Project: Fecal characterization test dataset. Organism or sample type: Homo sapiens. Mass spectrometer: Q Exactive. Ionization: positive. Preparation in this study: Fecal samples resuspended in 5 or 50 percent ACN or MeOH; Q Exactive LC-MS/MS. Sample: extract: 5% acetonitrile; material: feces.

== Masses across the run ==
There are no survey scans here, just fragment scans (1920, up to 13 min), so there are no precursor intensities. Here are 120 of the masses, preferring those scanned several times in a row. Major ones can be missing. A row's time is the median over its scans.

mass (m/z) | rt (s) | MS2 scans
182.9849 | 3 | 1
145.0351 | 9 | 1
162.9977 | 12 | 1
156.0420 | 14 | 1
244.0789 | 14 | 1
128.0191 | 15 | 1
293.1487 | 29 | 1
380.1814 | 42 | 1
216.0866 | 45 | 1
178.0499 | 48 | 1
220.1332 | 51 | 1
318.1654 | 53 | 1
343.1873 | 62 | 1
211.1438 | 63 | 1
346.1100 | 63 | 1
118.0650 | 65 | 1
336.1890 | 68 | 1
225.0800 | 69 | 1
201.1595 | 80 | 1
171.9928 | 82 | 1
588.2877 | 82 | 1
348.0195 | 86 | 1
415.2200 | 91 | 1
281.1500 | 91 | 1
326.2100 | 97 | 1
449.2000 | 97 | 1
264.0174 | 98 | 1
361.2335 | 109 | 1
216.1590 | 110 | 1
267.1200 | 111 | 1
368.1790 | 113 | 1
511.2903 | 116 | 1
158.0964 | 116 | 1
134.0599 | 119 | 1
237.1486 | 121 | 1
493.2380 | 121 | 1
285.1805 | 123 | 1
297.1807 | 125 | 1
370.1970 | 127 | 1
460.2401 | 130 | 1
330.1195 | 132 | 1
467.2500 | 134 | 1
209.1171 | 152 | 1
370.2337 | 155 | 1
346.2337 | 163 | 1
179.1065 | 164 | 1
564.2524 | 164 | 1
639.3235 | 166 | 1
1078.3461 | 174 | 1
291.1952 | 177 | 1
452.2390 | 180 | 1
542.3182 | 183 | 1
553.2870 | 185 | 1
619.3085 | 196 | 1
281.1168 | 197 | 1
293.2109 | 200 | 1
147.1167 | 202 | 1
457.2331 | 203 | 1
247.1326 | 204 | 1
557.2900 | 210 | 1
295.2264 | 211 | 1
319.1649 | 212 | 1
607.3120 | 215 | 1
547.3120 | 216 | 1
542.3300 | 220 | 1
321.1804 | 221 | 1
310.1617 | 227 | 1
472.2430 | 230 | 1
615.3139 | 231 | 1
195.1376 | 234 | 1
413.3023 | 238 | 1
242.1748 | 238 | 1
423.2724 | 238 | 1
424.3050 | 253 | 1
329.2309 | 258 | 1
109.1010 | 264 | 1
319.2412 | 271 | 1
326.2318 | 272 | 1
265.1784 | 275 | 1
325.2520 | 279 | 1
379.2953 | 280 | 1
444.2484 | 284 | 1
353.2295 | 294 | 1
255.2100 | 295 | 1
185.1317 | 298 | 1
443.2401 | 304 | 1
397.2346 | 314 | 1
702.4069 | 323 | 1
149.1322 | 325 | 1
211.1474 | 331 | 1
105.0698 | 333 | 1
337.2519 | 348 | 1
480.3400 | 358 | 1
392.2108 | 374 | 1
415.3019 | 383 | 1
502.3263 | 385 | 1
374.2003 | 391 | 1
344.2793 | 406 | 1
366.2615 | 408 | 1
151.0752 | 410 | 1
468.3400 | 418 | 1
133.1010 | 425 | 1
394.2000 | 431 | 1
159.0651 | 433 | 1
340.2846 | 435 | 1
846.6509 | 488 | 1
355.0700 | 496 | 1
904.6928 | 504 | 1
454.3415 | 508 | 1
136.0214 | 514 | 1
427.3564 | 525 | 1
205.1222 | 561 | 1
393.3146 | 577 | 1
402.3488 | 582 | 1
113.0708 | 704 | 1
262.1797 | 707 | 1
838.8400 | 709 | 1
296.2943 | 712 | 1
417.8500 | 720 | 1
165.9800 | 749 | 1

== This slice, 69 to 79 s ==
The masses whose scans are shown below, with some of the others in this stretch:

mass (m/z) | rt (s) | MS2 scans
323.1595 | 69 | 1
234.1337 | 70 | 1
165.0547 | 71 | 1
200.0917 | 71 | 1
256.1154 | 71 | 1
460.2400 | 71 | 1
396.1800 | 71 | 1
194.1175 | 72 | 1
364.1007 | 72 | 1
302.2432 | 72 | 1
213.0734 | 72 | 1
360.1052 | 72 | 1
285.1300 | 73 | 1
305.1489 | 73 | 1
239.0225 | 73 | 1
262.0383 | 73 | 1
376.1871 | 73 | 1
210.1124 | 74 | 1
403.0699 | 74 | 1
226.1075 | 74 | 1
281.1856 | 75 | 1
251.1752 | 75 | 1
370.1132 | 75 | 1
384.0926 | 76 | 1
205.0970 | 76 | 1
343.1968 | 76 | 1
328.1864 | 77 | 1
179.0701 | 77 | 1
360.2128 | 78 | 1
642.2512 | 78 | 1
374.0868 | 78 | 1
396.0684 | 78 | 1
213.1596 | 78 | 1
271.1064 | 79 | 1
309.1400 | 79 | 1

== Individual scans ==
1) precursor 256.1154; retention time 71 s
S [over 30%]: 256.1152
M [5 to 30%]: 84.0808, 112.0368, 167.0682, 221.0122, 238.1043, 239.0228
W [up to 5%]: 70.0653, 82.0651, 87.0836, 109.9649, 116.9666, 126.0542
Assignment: Likely formula C10H19NO5 ([M+Na]+, ion C10H19NNaO5+). Estimated probability 0.97.
Assigned peaks:
  70.0653 C4H8N+
  82.0651 C5H8N+
  84.0808 C5H10N+
  112.0368 C3H7NNaO2+
  126.0542 C6H8NO2+
  167.0682 C7H12NaO3+ (C3H7NO2 lost)
  238.1043 C10H17NNaO4+ (H2O lost)
  256.1152 C10H19NNaO5+ precursor

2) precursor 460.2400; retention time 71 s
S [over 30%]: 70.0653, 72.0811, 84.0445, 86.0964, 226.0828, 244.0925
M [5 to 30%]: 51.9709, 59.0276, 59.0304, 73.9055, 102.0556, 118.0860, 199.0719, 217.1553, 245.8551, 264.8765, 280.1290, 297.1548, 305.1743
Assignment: Tentative composition C19H34N5O8+. This spectrum alone may not be enough to confirm it. Estimated probability 0.58.
Assigned peaks:
  70.0653 C4H8N+
  72.0811 C4H10N+
  84.0445 C4H6NO+
  86.0964 C5H12N+
  102.0556 C4H8NO2+
  118.0860 C5H12NO2+
  199.0719 C8H11N2O4+
  217.1553 C10H21N2O3+
  226.0828 C9H12N3O4+
  244.0925 C9H14N3O5+
  280.1290 C13H18N3O4+

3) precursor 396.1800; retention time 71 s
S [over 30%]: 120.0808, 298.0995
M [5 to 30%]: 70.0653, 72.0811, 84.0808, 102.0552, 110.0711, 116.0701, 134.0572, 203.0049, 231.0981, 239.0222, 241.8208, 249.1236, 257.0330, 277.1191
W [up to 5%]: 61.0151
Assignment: By mass alone: 120.0808 C8H10N+, 116.0701 C5H10NO2+, 110.0711 C5H8N3+, 102.0552 C4H8NO2+, 84.0808 C5H10N+, 72.0811 C4H10N+, 70.0653 C4H8N+. Often a marker: 120.0808 (phenylalanine immonium), 84.0808 (lysine or pipecolate immonium); isomers are possible. No confident formula. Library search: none.

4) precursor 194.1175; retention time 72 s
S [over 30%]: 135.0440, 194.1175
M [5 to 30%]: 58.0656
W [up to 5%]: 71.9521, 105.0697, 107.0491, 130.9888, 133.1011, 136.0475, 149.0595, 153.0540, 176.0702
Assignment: Tentatively (4-carboxyphenyl)methyl-trimethylazanium, C[N+](C)(C)Cc1ccc(C(=O)O)cc1 or a related isomer (C11H16NO2, [M]+). Estimated probability 0.52.
Possible structures for C11H16NO2 [M]+ (probability):
  35% (4-carboxyphenyl)methyl-trimethylazanium, C[N+](C)(C)Cc1ccc(C(=O)O)cc1
  6% (3-carboxyphenyl)methyl-trimethylazanium, C[N+](C)(C)Cc1cccc(C(=O)O)c1
  59% none of these
Assigned peaks:
  58.0656 C3H8N+
  107.0491 C7H7O+ (C4H9NO lost)
  135.0440 C8H7O2+ (C3H9N lost)
  194.1175 C11H16NO2+ precursor

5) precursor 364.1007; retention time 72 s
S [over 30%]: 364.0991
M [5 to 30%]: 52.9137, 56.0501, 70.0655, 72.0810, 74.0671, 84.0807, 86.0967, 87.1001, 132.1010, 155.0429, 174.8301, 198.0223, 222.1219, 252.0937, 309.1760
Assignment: Tentative composition C21H16ClFN3+.

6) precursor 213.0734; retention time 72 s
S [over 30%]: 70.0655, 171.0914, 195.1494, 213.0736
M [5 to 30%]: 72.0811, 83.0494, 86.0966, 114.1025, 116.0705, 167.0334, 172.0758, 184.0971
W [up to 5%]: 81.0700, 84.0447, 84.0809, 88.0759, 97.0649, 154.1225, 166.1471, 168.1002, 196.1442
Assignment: By mass alone: 83.0494 C5H7O+, 70.0655 C4H8N+. Often a marker: 70.0655 (proline immonium); isomers are possible. No confident formula. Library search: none.

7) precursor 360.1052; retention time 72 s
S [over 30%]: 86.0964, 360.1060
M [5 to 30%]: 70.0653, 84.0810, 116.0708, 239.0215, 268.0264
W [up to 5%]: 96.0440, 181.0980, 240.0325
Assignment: Formula candidates: C16H19NNaO7+ 0.74. If right, neutral C16H19NO7, [M+Na]+. Under C16H19NNaO7+: peaks explained: 116.0708 C5H10NO2+, 96.0440 C5H6NO+, 86.0964 C5H12N+, 84.0810 C5H10N+, 70.0653 C4H8N+. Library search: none.

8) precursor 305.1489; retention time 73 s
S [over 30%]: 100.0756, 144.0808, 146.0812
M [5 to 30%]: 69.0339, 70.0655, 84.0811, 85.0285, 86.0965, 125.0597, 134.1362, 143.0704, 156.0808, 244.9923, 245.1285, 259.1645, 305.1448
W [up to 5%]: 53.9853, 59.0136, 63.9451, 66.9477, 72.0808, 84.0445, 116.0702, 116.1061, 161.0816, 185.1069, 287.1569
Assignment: Ion formula C16H21N2O4+; adduct and structure open. This ion alone may not settle the call. Estimated probability 0.94.
Assigned peaks:
  69.0339 C4H5O+
  70.0655 C4H8N+
  84.0811 C5H10N+
  85.0285 C4H5O2+
  86.0965 C5H12N+
  100.0756 C5H10NO+
  116.0702 C5H10NO2+
  116.1061 C6H14NO+
  125.0597 C7H9O2+
  143.0704 C7H11O3+
  144.0808 C10H10N+
  146.0812 C6H12NO3+
  156.0808 C11H10N+
  185.1069 C12H13N2+
  245.1285 C14H17N2O2+ (C2H4O2 lost)

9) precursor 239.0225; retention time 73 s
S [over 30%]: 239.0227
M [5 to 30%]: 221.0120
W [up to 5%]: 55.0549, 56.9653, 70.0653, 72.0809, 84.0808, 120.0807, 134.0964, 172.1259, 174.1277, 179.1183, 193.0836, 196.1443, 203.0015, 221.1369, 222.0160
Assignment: Losses from the precursor: H2O to 221.0120. No confident formula. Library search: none.

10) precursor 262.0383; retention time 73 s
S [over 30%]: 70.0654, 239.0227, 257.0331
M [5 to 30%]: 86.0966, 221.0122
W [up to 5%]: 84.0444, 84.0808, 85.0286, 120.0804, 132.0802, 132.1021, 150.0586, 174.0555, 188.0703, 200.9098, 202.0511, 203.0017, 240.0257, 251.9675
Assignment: By mass alone: 70.0654 C4H8N+. Often a marker: 70.0654 (proline immonium); isomers are possible. No confident formula. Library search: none.

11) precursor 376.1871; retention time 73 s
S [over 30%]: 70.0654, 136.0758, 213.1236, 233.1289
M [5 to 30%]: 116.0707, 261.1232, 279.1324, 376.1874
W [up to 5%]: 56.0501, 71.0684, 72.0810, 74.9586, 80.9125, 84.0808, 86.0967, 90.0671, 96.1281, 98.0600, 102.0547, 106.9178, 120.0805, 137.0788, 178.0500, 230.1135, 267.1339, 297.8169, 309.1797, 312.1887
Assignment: Likely Tyr-Pro-Pro, NC(Cc1ccc(O)cc1)C(=O)N1CCCC1C(=O)N1CCCC1C(=O)O or a close isomer (C19H25N3O5, [M+H]+). Estimated probability 0.74. Likely class: Polypeptides.
Assigned peaks:
  70.0654 C4H8N+
  116.0707 C5H10NO2+
  136.0758 C8H10NO+
  213.1236 C10H17N2O3+
  233.1289 C13H17N2O2+
  261.1232 C14H17N2O3+
  376.1874 C19H26N3O5+ precursor

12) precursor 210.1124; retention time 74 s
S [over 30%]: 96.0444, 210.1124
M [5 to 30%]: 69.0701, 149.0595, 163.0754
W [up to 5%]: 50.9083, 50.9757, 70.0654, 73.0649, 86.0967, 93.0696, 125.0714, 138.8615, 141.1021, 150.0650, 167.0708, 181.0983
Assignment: Tentative composition C11H16NO3+. Estimated probability 0.58.
Possible structures for C11H15NO3 [M+H]+ (probability):
  11% 6-(4-oxo-1-pyridinyl)hexanoic acid, O=C(O)CCCCCn1ccc(=O)cc1
  5% 6-pyridin-3-yloxyhexanoic acid, O=C(O)CCCCCOc1cccnc1
  84% none of these
Assigned peaks:
  69.0701 C5H9+
  96.0444 C5H6NO+
  149.0595 C9H9O2+ (C2H7NO lost)
  163.0754 C10H11O2+ (CH5NO lost)
  210.1124 C11H16NO3+ precursor

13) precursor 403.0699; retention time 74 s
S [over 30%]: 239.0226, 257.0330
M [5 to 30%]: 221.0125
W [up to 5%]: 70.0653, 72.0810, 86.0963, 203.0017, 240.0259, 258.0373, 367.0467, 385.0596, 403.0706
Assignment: Formula candidates: C17H15N4O6S+ 0.62. Under C17H15N4O6S+: assigned ions: 385.0596 C17H13N4O5S+, 257.0330 C8H9N4O4S+, 239.0226 C8H7N4O3S+, 221.0125 C8H5N4O2S+. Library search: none.

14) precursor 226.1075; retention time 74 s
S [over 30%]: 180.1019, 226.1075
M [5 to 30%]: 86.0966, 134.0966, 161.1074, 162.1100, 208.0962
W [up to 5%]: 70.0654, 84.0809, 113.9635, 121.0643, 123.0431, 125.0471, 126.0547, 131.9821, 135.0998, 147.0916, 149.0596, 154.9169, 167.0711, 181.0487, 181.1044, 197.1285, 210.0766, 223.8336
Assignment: Likely formula C11H15NO4 ([M+H]+, ion C11H16NO4+). Estimated probability 0.95. Likely class: Carboxylic acids and derivatives.
Assigned peaks:
  86.0966 C5H12N+
  134.0966 C9H12N+ (C2H4O4 lost)
  180.1019 C10H14NO2+ (CH2O2 lost)
  208.0962 C11H14NO3+ (H2O lost)
  226.1075 C11H16NO4+ precursor

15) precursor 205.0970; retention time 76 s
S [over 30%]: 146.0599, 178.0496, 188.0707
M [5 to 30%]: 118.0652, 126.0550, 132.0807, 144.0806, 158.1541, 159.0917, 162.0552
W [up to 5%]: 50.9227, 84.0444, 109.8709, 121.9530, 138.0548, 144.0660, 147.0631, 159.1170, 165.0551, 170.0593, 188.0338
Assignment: [M+H]+ of C11H12N2O2, probably Tryptophan, NC(Cc1c[nH]c2ccccc12)C(=O)O. Estimated probability 0.81. Likely class: Indoles and derivatives.
Possible structures for C11H12N2O2 [M+H]+ (probability):
  81% Tryptophan, NC(Cc1c[nH]c2ccccc12)C(=O)O
  19% none of these
Assigned peaks:
  84.0444 C4H6NO+
  118.0652 C8H8N+ from *c1c[nH]c2ccccc12
  126.0550 C6H8NO2+ (C5H5N lost)
  132.0807 C9H10N+ from *Cc1c[nH]c2ccccc12
  144.0806 C10H10N+ (CH3NO2 lost)
  146.0599 C9H8NO+ (C2H5NO lost)
  159.0917 C10H11N2+ tryptophan immonium
  162.0552 C9H8NO2+ (C2H5N lost)
  188.0707 C11H10NO2+ (NH3 lost)

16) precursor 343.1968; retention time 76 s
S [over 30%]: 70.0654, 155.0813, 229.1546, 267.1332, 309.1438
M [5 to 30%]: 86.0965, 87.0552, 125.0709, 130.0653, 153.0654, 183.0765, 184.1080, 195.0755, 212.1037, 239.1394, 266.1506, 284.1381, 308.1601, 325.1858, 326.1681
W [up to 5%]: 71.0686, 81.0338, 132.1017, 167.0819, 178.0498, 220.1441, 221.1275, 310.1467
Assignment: Tentatively Asn-Pro-Ile, CCC(C)C(NC(=O)C1CCCN1C(=O)C(N)CC(N)=O)C(=O)O or a related isomer (C15H26N4O5, [M+H]+). Estimated probability 0.52.
Possible structures for C15H26N4O5 [M+H]+ (probability):
  14% Asn-Pro-Ile, CCC(C)C(NC(=O)C1CCCN1C(=O)C(N)CC(N)=O)C(=O)O
  8% Asn-Pro-Leu, CC(C)CC(NC(=O)C1CCCN1C(=O)C(N)CC(N)=O)C(=O)O
  78% none of these
Assigned peaks:
  70.0654 C4H8N+
  86.0965 C5H12N+
  87.0552 C3H7N2O+
  125.0709 C6H9N2O+
  130.0653 C9H8N+
  132.1017 C6H14NO2+
  153.0654 C7H9N2O2+
  155.0813 C7H11N2O2+
  183.0765 C8H11N2O3+
  184.1080 C8H14N3O2+
  195.0755 C9H11N2O3+
  212.1037 C9H14N3O3+
  221.1275 C12H17N2O2+
  229.1546 C11H21N2O3+
  239.1394 C12H19N2O3+
  266.1506 C13H20N3O3+ (C2H7NO2 lost)
  267.1332 C13H19N2O4+ (C2H8N2O lost)
  308.1601 C15H22N3O4+ (H2O + NH3 lost)
  325.1858 C15H25N4O4+ (H2O lost)

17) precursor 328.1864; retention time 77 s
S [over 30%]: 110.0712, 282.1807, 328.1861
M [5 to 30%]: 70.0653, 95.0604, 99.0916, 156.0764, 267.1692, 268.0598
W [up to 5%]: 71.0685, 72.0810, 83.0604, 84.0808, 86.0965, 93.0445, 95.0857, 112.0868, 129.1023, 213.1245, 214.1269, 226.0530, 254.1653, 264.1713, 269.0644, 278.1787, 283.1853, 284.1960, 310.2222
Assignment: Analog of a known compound (CCCCCCCCC(=O)NC(Cc1c[nH]cn1)C(=O)O); mass difference +31.9898, +O2. Likely C15H25N3O5, observed as [M+H]+. The scaffold is a hypothesis.
Assigned peaks:
  70.0653 C4H8N+
  72.0810 C4H10N+
  83.0604 C4H7N2+
  84.0808 C5H10N+
  86.0965 C5H12N+
  93.0445 C5H5N2+
  95.0604 C5H7N2+
  110.0712 C5H8N3+
  112.0868 C5H10N3+
  129.1023 C6H13N2O+
  156.0764 C6H10N3O2+
  264.1713 C14H22N3O2+ (CH2O2 + H2O lost)
  267.1692 C14H23N2O3+ (CH3NO2 lost)
  282.1807 C14H24N3O3+ (CH2O2 lost)
  284.1960 C14H26N3O3+ (CO2 lost)
  328.1861 C15H26N3O5+ precursor

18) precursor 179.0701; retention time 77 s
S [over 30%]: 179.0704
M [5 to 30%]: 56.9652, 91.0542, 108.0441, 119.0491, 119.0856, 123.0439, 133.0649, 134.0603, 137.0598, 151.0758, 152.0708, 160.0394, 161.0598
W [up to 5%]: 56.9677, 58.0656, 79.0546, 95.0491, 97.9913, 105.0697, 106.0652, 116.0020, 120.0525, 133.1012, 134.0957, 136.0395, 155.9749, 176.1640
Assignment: Likely formula C10H10O3 ([M+H]+, ion C10H11O3+). Estimated probability 0.72.
Possible structures (probability):
  7% Coniferyl aldehyde, COc1cc(C=CC=O)ccc1O as [M+H]+
  4% 3-(3-hydroxy-4-methoxyphenyl)prop-2-enal, COc1ccc(C=CC=O)cc1O as [M+H]+
  3% 3-(3,4-dihydroxyphenyl)-2-methylpropanoic acid, CC(Cc1ccc(O)c(O)c1)C(=O)O as [M+H-H2O]+
  86% none of these
Assigned peaks:
  79.0546 C6H7+
  91.0542 C7H7+ (C3H4O3 lost)
  95.0491 C6H7O+ (C4H4O2 lost)
  105.0697 C8H9+ (C2H2O3 lost)
  119.0491 C8H7O+ (C2H4O2 lost)
  123.0439 C7H7O2+ (C3H4O lost)
  133.0649 C9H9O+ (CH2O2 lost)
  137.0598 C8H9O2+ (C2H2O lost)
  151.0758 C9H11O2+ (CO lost)
  161.0598 C10H9O2+ (H2O lost)
  179.0704 C10H11O3+ precursor

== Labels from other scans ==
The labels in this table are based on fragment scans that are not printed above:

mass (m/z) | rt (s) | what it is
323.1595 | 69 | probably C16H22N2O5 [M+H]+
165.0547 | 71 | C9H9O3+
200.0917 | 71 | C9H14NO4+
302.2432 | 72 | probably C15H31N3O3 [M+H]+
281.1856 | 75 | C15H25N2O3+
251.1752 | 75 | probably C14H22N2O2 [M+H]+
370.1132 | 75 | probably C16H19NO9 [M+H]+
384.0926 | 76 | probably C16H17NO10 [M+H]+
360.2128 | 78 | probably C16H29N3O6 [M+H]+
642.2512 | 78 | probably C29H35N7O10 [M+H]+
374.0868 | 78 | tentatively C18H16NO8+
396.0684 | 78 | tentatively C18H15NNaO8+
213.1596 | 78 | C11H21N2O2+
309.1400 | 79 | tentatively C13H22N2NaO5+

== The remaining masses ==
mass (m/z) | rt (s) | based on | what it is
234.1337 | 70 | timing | probably [M+H]+ of the molecule that gives 256.1154 (C10H19NO5)
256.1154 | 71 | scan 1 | probably C10H19NO5 [M+Na]+
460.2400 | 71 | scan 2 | tentatively C19H34N5O8+
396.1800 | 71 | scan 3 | unassigned
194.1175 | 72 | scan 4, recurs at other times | tentatively (4-carboxyphenyl)methyl-trimethylazanium or an isomer, C11H16NO2 [M]+, usually a lab contaminant (perhaps background, or a peak's tail)
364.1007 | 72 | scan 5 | tentatively C21H16ClFN3+
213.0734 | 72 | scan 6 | unassigned
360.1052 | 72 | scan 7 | unassigned
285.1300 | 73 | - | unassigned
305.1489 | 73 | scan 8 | probably C16H21N2O4+
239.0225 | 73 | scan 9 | unassigned
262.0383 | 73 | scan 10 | unassigned
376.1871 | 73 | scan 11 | likely Tyr-Pro-Pro or an isomer, C19H25N3O5 [M+H]+
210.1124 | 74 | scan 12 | tentatively C11H16NO3+
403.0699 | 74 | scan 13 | unassigned
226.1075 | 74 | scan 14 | probably C11H15NO4 [M+H]+
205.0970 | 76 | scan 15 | likely Tryptophan, C11H12N2O2 [M+H]+
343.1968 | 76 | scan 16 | tentatively Asn-Pro-Ile or an isomer, C15H26N4O5 [M+H]+
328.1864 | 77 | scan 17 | probably C15H25N3O5 [M+H]+
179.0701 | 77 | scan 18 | probably C10H10O3 [M+H]+
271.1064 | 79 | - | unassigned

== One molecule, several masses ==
- At 71 s, 2 masses probably come from one molecule, C10H19NO5: 256.1154 [M+Na]+ and 234.1337 [M+H]+.